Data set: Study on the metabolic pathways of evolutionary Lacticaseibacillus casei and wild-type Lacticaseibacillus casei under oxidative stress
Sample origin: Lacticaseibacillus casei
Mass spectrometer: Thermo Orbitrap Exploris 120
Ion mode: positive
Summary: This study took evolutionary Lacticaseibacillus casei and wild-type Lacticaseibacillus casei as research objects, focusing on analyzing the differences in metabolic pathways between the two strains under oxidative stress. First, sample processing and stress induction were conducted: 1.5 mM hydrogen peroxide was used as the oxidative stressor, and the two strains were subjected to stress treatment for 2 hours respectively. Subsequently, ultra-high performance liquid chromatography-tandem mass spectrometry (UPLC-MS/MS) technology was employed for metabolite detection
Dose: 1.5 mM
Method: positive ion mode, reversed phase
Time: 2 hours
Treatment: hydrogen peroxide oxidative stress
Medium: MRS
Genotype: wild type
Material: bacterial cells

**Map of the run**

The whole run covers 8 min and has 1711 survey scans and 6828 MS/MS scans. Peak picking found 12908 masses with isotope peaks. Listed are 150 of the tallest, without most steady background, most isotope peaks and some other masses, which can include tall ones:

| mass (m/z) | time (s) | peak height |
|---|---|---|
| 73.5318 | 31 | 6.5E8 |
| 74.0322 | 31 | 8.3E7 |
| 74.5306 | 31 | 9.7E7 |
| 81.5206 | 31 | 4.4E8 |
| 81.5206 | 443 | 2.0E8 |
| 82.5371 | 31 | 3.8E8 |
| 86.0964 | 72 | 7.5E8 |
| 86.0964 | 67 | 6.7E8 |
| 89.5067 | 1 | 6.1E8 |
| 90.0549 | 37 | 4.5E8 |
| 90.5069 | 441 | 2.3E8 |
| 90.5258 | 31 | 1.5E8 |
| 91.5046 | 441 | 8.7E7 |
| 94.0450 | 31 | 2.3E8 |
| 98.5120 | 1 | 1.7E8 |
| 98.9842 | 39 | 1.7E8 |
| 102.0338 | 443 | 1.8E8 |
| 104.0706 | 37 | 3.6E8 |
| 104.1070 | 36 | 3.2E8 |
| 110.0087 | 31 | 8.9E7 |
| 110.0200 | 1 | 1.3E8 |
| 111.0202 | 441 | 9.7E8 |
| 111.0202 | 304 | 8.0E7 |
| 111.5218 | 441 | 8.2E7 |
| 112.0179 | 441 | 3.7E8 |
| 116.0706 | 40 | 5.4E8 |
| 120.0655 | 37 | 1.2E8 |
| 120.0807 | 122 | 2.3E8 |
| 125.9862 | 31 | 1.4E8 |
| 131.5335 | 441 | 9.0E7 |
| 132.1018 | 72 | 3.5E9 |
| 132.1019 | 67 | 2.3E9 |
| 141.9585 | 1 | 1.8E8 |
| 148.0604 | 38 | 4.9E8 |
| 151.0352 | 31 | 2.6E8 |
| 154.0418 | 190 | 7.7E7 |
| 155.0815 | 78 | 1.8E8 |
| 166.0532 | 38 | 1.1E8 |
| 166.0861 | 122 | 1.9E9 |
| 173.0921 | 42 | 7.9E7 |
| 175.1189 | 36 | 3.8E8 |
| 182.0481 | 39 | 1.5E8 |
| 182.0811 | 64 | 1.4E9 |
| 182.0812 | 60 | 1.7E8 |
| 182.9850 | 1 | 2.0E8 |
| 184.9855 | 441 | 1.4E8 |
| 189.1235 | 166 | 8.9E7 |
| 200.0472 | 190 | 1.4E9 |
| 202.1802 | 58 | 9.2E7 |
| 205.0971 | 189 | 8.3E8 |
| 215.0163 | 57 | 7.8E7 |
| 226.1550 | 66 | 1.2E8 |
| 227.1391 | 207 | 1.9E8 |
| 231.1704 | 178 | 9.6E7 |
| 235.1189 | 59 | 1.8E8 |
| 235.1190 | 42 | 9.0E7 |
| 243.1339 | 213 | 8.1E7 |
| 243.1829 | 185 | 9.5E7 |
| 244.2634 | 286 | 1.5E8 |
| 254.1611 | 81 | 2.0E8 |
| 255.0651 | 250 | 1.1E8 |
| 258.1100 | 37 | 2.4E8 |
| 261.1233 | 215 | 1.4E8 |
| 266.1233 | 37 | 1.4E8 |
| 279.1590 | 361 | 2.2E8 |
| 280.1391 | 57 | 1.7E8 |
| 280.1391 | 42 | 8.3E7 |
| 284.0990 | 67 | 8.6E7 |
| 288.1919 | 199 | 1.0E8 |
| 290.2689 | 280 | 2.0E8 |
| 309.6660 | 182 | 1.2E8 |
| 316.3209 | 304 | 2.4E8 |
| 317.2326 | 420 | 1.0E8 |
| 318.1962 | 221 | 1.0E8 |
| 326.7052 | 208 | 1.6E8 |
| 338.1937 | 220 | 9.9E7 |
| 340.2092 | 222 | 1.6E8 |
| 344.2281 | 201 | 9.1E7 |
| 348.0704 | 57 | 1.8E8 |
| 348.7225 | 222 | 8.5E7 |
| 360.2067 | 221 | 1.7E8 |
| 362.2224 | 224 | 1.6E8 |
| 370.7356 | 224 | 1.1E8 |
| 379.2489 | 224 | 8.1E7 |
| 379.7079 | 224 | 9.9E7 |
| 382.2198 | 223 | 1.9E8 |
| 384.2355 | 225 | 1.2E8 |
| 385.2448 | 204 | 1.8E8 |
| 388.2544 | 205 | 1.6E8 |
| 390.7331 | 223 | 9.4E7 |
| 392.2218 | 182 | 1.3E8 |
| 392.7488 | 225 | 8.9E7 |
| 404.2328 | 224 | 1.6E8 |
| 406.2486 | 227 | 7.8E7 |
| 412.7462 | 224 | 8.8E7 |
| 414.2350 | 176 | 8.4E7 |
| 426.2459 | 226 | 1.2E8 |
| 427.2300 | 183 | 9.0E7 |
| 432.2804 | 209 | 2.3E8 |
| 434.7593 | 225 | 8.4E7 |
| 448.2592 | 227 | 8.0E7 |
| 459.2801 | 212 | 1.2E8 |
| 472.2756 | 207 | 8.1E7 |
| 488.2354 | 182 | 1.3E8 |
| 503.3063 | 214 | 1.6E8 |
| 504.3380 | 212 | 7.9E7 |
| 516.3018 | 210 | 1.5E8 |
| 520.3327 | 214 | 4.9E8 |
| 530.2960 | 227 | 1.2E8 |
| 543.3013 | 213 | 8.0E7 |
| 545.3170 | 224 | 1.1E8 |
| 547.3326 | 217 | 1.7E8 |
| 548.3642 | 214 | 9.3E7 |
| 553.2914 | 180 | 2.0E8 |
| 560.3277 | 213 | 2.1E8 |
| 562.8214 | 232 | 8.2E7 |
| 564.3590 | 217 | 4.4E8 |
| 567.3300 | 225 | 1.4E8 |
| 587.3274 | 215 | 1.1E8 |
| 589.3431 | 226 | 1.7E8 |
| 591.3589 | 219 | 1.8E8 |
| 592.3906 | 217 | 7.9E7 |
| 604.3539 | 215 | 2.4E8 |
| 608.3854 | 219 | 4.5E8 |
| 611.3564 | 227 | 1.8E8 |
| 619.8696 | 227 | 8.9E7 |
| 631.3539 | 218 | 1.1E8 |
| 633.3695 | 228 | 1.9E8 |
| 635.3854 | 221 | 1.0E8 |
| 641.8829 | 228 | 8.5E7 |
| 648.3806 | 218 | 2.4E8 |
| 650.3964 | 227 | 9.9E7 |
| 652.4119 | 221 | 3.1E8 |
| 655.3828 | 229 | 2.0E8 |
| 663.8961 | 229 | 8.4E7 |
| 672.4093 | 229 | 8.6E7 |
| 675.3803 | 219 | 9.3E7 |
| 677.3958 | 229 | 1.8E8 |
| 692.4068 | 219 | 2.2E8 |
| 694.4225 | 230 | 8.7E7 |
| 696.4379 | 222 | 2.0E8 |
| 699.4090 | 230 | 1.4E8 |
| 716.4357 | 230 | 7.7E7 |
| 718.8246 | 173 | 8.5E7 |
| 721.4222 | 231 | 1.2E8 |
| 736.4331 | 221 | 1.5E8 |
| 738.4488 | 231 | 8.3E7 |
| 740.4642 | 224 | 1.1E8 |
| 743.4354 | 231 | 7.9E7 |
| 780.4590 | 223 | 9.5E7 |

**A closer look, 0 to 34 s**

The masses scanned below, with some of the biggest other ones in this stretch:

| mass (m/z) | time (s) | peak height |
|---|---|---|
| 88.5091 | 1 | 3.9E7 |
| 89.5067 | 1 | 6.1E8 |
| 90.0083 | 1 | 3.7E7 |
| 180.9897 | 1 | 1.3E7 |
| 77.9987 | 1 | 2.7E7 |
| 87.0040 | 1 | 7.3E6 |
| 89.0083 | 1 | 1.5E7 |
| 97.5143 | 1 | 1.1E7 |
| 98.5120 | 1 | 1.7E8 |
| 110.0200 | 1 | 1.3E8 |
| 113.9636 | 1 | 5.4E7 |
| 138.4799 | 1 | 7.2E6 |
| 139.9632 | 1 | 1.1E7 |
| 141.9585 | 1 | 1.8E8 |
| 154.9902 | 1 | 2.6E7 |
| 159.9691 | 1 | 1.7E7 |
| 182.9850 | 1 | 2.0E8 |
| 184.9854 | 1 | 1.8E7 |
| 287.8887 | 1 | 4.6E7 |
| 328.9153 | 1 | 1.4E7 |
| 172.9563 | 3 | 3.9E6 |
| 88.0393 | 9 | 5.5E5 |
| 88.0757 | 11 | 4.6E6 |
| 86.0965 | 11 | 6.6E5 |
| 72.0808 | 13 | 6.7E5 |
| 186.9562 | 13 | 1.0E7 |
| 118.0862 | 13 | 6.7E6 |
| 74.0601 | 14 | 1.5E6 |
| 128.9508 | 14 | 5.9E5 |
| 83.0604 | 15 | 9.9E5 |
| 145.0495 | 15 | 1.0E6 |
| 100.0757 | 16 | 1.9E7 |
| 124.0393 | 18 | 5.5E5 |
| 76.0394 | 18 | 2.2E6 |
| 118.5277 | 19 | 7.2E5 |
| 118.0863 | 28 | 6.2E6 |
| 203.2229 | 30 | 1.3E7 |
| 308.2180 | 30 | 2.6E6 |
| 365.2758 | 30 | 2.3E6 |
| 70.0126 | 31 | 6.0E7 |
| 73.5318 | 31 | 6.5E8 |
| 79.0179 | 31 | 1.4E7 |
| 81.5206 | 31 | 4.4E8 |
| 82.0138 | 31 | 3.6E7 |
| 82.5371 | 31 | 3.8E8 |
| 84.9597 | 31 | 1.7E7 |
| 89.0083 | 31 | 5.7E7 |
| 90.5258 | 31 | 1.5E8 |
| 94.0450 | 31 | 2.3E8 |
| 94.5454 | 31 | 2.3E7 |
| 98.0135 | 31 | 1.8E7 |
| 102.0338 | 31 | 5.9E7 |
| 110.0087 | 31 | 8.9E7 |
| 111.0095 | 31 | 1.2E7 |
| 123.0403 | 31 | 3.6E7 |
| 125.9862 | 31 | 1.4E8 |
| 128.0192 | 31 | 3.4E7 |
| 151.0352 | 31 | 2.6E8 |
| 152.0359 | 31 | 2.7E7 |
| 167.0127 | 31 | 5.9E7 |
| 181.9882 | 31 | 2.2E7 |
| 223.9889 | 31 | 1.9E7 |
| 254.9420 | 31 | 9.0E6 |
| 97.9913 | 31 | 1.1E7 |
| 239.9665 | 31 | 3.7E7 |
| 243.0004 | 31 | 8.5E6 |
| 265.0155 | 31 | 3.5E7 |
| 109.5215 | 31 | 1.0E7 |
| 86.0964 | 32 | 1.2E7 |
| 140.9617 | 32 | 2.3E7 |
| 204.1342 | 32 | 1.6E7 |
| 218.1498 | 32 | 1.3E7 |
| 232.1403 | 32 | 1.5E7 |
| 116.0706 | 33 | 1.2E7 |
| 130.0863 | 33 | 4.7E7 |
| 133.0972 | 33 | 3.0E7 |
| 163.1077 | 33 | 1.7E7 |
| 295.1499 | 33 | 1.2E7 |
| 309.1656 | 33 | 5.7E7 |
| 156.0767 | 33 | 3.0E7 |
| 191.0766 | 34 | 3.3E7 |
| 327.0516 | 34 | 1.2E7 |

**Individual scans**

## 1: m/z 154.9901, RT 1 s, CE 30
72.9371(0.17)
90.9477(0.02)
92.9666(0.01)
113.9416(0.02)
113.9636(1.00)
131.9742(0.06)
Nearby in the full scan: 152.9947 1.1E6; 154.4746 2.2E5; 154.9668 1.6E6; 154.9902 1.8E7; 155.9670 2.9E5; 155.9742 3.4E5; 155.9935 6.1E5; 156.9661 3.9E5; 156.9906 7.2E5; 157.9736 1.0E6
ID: Reads as inorganic or metal-containing ion. Confidence 0.80.

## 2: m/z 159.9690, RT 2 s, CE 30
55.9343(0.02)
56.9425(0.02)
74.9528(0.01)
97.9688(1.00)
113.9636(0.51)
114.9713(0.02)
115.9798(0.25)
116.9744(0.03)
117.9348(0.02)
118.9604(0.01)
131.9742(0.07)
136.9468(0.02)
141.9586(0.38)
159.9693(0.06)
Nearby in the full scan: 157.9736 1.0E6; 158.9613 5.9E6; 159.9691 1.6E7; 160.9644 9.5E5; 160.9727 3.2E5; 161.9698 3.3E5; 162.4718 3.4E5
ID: Reads as inorganic or metal-containing ion. Confidence 0.80.

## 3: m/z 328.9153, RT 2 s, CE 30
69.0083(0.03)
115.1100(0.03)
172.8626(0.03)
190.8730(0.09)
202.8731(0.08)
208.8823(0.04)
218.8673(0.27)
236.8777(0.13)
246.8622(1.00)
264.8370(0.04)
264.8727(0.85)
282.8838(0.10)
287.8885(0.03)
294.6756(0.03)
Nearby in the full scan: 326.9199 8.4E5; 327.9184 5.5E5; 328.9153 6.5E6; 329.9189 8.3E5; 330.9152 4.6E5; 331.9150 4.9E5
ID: Reads as inorganic or metal-containing ion. Confidence 0.80.

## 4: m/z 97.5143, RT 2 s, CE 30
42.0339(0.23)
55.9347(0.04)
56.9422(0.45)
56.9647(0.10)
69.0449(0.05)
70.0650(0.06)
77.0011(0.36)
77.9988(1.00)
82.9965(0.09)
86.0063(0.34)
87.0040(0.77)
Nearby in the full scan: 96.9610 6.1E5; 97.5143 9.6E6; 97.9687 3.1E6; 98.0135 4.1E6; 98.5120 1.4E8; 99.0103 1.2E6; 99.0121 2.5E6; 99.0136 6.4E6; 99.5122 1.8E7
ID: Not annotated.

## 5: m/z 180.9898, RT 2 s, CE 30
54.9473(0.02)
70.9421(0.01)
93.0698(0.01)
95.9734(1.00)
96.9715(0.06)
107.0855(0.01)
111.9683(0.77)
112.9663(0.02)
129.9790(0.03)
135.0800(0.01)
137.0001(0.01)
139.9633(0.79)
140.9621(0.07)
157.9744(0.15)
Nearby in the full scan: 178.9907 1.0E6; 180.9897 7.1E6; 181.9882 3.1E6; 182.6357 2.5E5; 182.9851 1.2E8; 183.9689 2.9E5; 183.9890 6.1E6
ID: Best ion formula, uncertain: C6H6KO4+. Another ion of the same compound would help confirm this. Much of the strong signal is not assigned to this ion.

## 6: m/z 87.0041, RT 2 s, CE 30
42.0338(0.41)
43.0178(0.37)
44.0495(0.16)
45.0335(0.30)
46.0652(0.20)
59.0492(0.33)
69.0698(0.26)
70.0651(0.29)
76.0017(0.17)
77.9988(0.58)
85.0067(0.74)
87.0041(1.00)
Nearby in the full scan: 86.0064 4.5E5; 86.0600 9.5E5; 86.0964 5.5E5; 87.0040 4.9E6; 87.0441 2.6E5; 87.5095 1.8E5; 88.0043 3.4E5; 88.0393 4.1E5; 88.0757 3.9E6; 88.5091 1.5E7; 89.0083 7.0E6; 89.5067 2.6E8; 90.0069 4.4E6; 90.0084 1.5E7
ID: No confident match or formula.

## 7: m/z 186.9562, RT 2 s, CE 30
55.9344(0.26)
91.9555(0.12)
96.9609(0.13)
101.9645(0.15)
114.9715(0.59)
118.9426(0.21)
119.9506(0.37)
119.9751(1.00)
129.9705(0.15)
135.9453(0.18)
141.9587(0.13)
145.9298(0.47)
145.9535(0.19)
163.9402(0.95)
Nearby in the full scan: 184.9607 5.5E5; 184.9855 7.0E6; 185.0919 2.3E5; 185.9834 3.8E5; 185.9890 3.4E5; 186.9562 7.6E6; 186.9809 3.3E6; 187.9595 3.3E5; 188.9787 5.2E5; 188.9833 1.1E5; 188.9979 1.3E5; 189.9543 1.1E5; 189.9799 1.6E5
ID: Reads as inorganic or metal-containing ion. Confidence 0.80.

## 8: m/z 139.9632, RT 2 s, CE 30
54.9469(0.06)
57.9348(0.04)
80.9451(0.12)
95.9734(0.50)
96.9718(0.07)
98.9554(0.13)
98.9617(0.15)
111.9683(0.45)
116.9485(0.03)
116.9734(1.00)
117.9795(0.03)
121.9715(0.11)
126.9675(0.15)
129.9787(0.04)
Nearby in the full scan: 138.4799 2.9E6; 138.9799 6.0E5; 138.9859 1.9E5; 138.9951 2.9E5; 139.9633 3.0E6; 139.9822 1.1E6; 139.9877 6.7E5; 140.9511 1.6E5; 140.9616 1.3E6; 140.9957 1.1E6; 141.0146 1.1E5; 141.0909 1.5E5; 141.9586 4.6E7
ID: Reads as inorganic or metal-containing ion. Confidence 0.80.

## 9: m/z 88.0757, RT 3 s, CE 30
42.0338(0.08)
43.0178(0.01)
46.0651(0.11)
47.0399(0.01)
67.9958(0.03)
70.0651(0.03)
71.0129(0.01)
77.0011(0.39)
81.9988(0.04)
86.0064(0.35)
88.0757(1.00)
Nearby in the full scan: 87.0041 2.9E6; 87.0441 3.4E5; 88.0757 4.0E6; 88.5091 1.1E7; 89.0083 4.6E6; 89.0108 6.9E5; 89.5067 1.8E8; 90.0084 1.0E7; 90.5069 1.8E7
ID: Best ion formula, uncertain: C4H10NO+. This spectrum alone may not be enough to confirm it. The spectrum may be mixed.

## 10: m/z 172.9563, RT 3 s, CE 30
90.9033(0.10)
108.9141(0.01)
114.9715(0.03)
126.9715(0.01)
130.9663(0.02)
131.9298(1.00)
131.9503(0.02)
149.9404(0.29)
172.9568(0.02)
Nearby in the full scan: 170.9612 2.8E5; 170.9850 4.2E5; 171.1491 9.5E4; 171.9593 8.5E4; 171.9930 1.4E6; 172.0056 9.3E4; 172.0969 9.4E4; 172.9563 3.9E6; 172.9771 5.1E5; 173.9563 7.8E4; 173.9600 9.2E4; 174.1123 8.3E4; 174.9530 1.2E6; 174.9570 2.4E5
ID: Reads as inorganic or metal-containing ion. Confidence 0.80.

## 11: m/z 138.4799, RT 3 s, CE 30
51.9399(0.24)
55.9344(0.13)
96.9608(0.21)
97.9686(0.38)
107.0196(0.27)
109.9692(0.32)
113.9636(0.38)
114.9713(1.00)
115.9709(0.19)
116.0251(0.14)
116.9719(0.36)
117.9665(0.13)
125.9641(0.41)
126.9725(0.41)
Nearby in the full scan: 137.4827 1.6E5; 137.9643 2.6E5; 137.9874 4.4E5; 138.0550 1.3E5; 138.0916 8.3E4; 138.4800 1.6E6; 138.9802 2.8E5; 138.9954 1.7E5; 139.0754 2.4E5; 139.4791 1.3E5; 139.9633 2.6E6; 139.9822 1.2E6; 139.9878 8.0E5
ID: Not annotated. The spectrum may be mixed.

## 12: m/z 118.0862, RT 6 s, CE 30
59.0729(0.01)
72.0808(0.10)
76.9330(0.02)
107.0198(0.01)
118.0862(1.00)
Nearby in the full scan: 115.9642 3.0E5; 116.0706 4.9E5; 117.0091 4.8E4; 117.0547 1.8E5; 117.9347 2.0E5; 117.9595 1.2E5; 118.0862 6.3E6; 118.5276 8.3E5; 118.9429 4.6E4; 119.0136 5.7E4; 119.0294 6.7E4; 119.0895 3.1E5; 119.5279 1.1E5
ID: Ion formula C5H12NO2+; adduct and structure open. Confidence 1.00. Class: Carboxylic acids and derivatives.
Peak assignments: 118.0862 C5H12NO2+ precursor; 72.0808 C4H10N+ (loss of CH2O2)

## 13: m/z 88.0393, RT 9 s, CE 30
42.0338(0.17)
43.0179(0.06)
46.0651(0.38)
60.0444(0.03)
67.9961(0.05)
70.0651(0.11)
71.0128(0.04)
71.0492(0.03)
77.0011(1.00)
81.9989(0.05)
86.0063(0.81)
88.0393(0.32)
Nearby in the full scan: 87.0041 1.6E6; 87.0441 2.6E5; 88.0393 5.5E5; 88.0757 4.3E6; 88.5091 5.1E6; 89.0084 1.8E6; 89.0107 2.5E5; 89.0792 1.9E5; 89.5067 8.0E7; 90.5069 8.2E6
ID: Ion C3H6NO2+, likely [M+H]+ of C3H5NO2; structure open. The spectrum may be mixed.

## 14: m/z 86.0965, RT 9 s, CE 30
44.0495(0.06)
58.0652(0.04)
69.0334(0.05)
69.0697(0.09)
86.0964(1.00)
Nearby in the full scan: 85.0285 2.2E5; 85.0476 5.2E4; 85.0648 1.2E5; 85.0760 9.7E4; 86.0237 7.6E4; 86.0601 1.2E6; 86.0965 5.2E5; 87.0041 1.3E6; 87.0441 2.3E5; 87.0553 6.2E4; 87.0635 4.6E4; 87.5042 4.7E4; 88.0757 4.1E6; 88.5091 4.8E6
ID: Ion C5H12N+, likely [M+H]+ of C5H11N; structure open. Confidence 0.81. The spectrum may be mixed.
Peak assignments: 86.0964 C5H12N+ precursor; 69.0697 C5H9+ (loss of NH3); 58.0652 C3H8N+ (loss of C2H4); 44.0495 C2H6N+ (loss of C3H6)
Possible structures for C5H11N [M+H]+ (probability): 24% 2-ethyl-3-methylaziridine, CCC1NC1C; 10% Piperidine, C1CCNCC1; 5% N-ethylprop-1-en-2-amine, C=C(C)NCC; 61% none of these

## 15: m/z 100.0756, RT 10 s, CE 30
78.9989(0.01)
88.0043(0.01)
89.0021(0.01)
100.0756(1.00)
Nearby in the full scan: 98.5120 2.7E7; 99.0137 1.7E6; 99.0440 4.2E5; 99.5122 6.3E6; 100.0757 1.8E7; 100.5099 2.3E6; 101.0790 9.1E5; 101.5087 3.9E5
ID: Best ion formula, uncertain: C5H10NO+.

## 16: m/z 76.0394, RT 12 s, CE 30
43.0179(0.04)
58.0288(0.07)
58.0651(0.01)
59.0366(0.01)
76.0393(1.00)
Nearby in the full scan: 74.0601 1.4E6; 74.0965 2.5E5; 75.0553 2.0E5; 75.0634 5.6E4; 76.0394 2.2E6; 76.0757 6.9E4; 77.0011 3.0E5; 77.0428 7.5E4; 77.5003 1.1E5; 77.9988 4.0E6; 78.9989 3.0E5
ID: [M+H]+ of C2H5NO2; best candidate, uncertain: Acetohydroxamic acid, CC(=O)NO. Confidence 0.54. Class: Carboxylic acids and derivatives.
Peak assignments: 76.0393 C2H6NO2+ precursor; 58.0288 C2H4NO+ (loss of H2O)
Possible structures for C2H5NO2 [M+H]+ (probability): 54% Acetohydroxamic acid, CC(=O)NO; 6% Glycine, NCC(=O)O; 40% none of these

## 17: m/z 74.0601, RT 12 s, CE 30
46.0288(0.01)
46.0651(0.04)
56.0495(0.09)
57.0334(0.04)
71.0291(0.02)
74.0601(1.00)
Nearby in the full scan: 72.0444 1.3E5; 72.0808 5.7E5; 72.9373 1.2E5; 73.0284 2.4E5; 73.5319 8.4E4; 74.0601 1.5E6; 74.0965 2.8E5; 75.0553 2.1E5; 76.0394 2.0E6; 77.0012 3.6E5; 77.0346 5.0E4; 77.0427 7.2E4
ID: Ion C3H8NO+, likely [M+H]+ of C3H7NO; structure open. Confidence 0.87.
Peak assignments: 74.0601 C3H8NO+ precursor; 57.0334 C3H5O+ (loss of NH3); 56.0495 C3H6N+ (loss of H2O); 46.0651 C2H8N+ (loss of CO); 46.0288 CH4NO+ (loss of C2H4)
Possible structures for C3H7NO [M+H]+ (probability): 22% Aminoacetone, CC(=O)CN; 9% Propanamide, CCC(N)=O; 3% 2-aminoprop-2-en-1-ol, C=C(N)CO; 66% none of these

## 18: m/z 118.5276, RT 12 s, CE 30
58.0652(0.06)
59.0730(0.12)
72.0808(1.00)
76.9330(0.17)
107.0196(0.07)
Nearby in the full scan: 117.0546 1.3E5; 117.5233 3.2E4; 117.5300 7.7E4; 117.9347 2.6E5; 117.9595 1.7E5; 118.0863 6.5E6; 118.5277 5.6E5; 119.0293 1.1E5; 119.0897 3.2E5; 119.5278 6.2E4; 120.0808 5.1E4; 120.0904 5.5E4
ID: Not annotated. The spectrum may be mixed.

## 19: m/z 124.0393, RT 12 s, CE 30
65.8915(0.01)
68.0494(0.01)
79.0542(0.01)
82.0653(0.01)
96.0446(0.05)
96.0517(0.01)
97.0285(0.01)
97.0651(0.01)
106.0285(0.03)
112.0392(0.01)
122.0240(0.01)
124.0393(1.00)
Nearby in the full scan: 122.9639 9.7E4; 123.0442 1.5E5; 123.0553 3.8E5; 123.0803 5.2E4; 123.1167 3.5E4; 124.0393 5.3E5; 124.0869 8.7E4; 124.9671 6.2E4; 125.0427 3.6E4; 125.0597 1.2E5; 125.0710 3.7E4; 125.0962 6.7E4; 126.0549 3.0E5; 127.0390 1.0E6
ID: Ion C6H6NO2+, likely [M+H]+ of C6H5NO2; structure open. Confidence 0.95.
Peak assignments: 124.0393 C6H6NO2+ precursor; 106.0285 C6H4NO+ (loss of H2O); 97.0285 C5H5O2+ (loss of HCN); 96.0446 C5H6NO+ (loss of CO); 68.0494 C4H6N+ (loss of C2O2)
Possible structures for C6H5NO2 [M+H]+ (probability): 48% Picolinic acid, O=C(O)c1ccccn1; 52% none of these

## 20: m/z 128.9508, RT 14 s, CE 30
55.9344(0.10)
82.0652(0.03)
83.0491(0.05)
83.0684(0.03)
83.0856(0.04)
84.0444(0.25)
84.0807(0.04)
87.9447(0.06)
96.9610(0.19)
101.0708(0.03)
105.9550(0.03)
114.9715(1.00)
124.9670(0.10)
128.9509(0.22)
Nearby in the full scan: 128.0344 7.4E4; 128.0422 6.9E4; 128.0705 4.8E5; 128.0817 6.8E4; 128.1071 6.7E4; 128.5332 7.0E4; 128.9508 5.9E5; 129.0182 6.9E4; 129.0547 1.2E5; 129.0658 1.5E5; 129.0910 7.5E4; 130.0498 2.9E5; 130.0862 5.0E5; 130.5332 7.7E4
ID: Likely iron adduct ion: FeC2H3NO2+. Confidence 0.97.

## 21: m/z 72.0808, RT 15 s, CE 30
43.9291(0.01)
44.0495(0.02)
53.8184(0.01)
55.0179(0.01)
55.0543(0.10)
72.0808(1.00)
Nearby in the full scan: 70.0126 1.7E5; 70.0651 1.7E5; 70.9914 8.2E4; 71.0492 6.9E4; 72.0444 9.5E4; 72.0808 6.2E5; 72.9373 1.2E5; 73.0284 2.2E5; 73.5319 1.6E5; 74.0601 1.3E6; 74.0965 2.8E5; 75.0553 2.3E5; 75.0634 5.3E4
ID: Ion C4H10N+, likely [M+H]+ of C4H9N; structure open. Confidence 0.97.
Peak assignments: 72.0808 C4H10N+ precursor; 55.0543 C4H7+ (loss of NH3); 44.0495 C2H6N+ (loss of C2H4)
Possible structures for C4H9N [M+H]+ (probability): 16% Pyrrolidine, C1CCNC1; 84% none of these

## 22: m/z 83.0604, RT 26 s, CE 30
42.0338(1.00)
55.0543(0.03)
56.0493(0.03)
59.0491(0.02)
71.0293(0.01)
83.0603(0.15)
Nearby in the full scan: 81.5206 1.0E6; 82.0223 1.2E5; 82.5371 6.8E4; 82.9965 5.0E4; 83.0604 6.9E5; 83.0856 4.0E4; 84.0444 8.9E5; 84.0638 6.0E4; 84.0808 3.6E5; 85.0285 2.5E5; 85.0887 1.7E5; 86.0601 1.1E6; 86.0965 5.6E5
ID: Ion formula C4H7N2+; adduct and structure open. Confidence 0.99.
Peak assignments: 83.0603 C4H7N2+ precursor; 42.0338 C2H4N+ (loss of C2H3N)

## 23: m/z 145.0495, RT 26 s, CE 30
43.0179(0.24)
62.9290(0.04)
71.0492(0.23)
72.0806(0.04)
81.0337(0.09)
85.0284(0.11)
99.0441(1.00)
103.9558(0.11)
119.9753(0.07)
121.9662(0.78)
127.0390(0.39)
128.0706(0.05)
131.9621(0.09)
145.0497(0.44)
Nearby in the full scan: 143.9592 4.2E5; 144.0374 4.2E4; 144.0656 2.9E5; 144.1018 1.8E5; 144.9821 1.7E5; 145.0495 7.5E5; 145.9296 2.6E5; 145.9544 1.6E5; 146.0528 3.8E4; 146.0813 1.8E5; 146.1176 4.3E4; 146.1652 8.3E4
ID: Ion formula C6H9O4+; adduct and structure open. Confidence 0.99.
Peak assignments: 145.0497 C6H9O4+ precursor; 127.0390 C6H7O3+ (loss of H2O); 99.0441 C5H7O2+ (loss of CH2O2); 85.0284 C4H5O2+ (loss of C2H4O2); 81.0337 C5H5O+ (loss of CH2O2 + H2O); 71.0492 C4H7O+ (loss of C2H2O3); 43.0179 C2H3O+

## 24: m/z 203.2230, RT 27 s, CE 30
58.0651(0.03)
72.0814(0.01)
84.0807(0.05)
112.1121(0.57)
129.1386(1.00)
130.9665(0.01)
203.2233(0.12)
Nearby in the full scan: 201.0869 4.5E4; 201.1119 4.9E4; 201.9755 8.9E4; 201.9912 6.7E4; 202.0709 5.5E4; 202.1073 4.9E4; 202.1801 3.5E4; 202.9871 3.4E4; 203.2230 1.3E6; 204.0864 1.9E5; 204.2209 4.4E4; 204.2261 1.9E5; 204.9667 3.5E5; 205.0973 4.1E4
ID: [M+H]+, C10H26N4, NCCCNCCCCNCCCN, Spermine [level 2] No standard was run, so an isomer is possible. Class: Organic nitrogen compounds > Organonitrogen compounds.
Peak assignments: 203.2233 C10H27N4+ precursor; 129.1386 C7H17N2+ (loss of C3H10N2); 84.0807 C5H10N+; 72.0814 C4H10N+; 58.0651 C3H8N+

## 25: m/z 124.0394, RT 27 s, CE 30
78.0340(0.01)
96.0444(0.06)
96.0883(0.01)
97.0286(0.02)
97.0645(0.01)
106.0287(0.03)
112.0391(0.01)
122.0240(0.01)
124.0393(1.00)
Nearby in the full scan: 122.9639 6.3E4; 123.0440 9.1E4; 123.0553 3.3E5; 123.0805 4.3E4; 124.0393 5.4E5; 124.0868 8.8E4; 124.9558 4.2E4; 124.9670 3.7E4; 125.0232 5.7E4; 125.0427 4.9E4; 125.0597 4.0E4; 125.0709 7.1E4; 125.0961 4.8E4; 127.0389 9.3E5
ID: Ion C6H6NO2+, likely [M+H]+ of C6H5NO2; structure open. Confidence 0.93.
Peak assignments: 124.0393 C6H6NO2+ precursor; 106.0287 C6H4NO+ (loss of H2O); 97.0286 C5H5O2+ (loss of HCN); 96.0444 C5H6NO+ (loss of CO); 78.0340 C5H4N+ (loss of CH2O2)
Possible structures for C6H5NO2 [M+H]+ (probability): 16% 6-oxo-1H-pyridine-3-carbaldehyde, O=Cc1ccc(=O)[nH]c1; 4% 1H-pyrrole-3,4-dicarbaldehyde, O=Cc1c[nH]cc1C=O; 4% 2-oxo-1H-pyridine-3-carbaldehyde, O=Cc1ccc[nH]c1=O; 3% nicotinic acid, O=C(O)c1cccnc1; 73% none of these

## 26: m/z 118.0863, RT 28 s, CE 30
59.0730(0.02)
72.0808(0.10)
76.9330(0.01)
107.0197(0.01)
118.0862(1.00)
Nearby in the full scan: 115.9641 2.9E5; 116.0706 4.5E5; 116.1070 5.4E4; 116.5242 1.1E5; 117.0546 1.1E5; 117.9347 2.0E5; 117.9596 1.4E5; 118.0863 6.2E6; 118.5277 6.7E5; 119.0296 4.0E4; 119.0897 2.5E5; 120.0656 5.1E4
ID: Ion formula C5H12NO2+; adduct and structure open. Confidence 1.00.
Peak assignments: 118.0862 C5H12NO2+ precursor; 72.0808 C4H10N+ (loss of CH2O2)

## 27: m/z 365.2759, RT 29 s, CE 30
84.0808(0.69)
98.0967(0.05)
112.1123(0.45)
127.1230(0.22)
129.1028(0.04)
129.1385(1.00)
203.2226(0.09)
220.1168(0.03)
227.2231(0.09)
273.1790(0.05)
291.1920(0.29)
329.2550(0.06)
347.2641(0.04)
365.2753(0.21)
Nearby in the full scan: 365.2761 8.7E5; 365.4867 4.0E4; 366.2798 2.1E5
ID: Ion C16H37N4O5+, likely [M+H]+ of C16H36N4O5; structure open. Confidence 0.99.
Peak assignments: 365.2753 C16H37N4O5+ precursor; 329.2550 C16H33N4O3+ (loss of 2 H2O); 291.1920 C13H27N2O5+ (loss of C3H10N2); 227.2231 C12H27N4+; 203.2226 C10H27N4+; 129.1385 C7H17N2+; 129.1028 C6H13N2O+; 127.1230 C7H15N2+; 112.1123 C7H14N+; 98.0967 C6H12N+; 84.0808 C5H10N+

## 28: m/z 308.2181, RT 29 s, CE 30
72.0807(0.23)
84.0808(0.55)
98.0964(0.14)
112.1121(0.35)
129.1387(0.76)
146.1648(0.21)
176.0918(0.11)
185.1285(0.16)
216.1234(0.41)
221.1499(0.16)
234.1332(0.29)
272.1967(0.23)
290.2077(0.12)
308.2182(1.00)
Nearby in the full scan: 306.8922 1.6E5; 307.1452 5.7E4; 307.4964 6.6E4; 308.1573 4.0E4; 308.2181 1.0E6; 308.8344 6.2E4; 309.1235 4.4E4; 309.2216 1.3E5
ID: Ion C13H30N3O5+, likely [M+H]+ of C13H29N3O5; structure open. Confidence 0.94. Class: Organooxygen compounds.
Peak assignments: 308.2182 C13H30N3O5+ precursor; 290.2077 C13H28N3O4+ (loss of H2O); 272.1967 C13H26N3O3+ (loss of 2 H2O); 234.1332 C10H20NO5+ (loss of C3H10N2); 221.1499 C9H21N2O4+ (loss of C4H9NO); 216.1234 C10H18NO4+; 176.0918 C7H14NO4+; 146.1648 C7H20N3+; 129.1387 C7H17N2+; 112.1121 C7H14N+; 98.0964 C6H12N+; 84.0808 C5H10N+; 72.0807 C4H10N+

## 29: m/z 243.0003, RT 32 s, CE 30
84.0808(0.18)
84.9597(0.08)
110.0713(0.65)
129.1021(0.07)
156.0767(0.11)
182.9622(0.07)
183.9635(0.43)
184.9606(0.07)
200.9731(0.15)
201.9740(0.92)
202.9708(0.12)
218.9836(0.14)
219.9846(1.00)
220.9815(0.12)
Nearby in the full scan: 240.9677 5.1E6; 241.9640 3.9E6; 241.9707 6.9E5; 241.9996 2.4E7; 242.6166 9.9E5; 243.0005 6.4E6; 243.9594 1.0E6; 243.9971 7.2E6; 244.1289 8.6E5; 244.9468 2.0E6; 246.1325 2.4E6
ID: Reads as inorganic or metal-containing ion. Confidence 0.80.

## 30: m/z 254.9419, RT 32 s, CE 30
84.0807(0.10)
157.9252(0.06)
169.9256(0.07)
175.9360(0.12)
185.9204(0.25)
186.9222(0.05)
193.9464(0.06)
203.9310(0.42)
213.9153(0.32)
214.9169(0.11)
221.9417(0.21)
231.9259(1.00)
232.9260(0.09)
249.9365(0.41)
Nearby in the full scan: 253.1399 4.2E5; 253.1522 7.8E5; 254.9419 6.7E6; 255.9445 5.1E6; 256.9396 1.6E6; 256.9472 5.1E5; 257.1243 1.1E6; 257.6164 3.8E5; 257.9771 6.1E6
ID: Reads as inorganic or metal-containing ion. Confidence 0.80.

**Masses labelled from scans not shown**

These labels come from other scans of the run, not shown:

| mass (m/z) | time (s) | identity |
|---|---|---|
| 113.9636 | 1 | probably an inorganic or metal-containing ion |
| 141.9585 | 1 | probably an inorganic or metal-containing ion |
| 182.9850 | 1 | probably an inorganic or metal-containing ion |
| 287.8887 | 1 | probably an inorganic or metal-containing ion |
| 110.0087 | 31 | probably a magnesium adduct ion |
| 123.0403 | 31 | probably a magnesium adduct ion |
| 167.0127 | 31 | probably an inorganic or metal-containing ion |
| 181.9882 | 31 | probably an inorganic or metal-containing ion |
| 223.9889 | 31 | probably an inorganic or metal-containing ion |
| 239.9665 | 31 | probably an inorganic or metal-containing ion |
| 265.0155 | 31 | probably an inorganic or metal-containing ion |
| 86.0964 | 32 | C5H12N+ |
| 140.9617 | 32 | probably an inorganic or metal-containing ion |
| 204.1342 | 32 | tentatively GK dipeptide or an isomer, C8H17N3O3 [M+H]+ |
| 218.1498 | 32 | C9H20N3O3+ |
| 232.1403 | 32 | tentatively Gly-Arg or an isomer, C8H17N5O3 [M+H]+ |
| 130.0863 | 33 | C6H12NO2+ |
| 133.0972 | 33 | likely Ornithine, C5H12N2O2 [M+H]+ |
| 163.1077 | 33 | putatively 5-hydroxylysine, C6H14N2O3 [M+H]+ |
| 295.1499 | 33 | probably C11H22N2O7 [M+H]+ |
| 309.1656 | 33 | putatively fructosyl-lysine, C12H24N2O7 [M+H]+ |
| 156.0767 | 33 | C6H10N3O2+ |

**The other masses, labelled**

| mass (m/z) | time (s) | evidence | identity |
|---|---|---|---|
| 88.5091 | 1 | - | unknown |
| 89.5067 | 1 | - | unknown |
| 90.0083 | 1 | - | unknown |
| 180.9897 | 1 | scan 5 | tentatively C6H6KO4+ (the spectrum may be mixed) |
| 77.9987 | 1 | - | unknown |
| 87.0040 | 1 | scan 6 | unknown |
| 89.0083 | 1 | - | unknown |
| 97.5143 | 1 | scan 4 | unknown |
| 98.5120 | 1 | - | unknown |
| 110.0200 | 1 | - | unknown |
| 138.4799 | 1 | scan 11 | unknown |
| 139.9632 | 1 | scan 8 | probably an inorganic or metal-containing ion |
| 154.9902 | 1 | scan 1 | probably an inorganic or metal-containing ion |
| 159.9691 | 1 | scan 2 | probably an inorganic or metal-containing ion |
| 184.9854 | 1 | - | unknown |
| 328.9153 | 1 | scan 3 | probably an inorganic or metal-containing ion |
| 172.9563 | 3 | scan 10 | probably an inorganic or metal-containing ion |
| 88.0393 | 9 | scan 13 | probably C3H5NO2 [M+H]+ (the spectrum may be mixed) |
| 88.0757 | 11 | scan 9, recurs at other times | tentatively C4H10NO+ (the spectrum may be mixed) (perhaps background, or a peak's tail) |
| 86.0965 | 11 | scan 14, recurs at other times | probably C5H11N [M+H]+ (the spectrum may be mixed) (perhaps background, or a peak's tail) |
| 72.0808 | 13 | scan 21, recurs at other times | probably C4H9N [M+H]+ (perhaps background, or a peak's tail) |
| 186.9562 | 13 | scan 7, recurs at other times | probably an inorganic or metal-containing ion (perhaps background, or a peak's tail) |
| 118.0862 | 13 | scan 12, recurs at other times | C5H12NO2+ (perhaps background, or a peak's tail) |
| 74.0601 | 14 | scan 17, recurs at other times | probably C3H7NO [M+H]+ (perhaps background, or a peak's tail) |
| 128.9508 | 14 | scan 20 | probably an iron adduct ion |
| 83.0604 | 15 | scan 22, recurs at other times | C4H7N2+ (perhaps background, or a peak's tail) |
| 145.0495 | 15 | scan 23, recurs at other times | C6H9O4+ (perhaps background, or a peak's tail) |
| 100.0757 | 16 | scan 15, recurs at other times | tentatively C5H10NO+ (perhaps background, or a peak's tail) |
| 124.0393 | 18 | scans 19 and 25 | probably C6H5NO2 [M+H]+ |
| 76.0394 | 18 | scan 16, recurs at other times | tentatively Acetohydroxamic acid, C2H5NO2 [M+H]+ (perhaps background, or a peak's tail) |
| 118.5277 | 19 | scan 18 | unknown |
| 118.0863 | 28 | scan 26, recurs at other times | C5H12NO2+ (perhaps background, or a peak's tail) |
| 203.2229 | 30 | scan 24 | putatively Spermine, C10H26N4 [M+H]+ |
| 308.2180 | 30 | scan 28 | probably C13H29N3O5 [M+H]+ |
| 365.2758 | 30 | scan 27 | probably C16H36N4O5 [M+H]+ |
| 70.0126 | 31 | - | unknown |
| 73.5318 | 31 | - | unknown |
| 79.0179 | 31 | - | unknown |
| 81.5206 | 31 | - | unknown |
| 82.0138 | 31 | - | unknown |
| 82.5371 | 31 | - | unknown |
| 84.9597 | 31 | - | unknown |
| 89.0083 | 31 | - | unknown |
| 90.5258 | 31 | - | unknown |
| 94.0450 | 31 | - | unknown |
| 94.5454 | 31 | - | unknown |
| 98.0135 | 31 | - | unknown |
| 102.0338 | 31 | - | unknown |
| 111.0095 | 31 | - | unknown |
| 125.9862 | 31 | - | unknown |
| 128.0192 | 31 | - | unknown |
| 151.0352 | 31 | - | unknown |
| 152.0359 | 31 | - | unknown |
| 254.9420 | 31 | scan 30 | probably an inorganic or metal-containing ion |
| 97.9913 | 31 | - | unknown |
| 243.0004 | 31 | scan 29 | probably an inorganic or metal-containing ion |
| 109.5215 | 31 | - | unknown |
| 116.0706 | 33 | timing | probably [M+H-NH3]+ of the molecule that gives 133.0972 (likely Ornithine) |
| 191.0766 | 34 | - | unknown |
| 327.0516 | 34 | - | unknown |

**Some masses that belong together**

- At 33 s, 2 masses probably come from one molecule, likely Ornithine (C5H12N2O2): 133.0972 [M+H]+ and 116.0706 [M+H-NH3]+.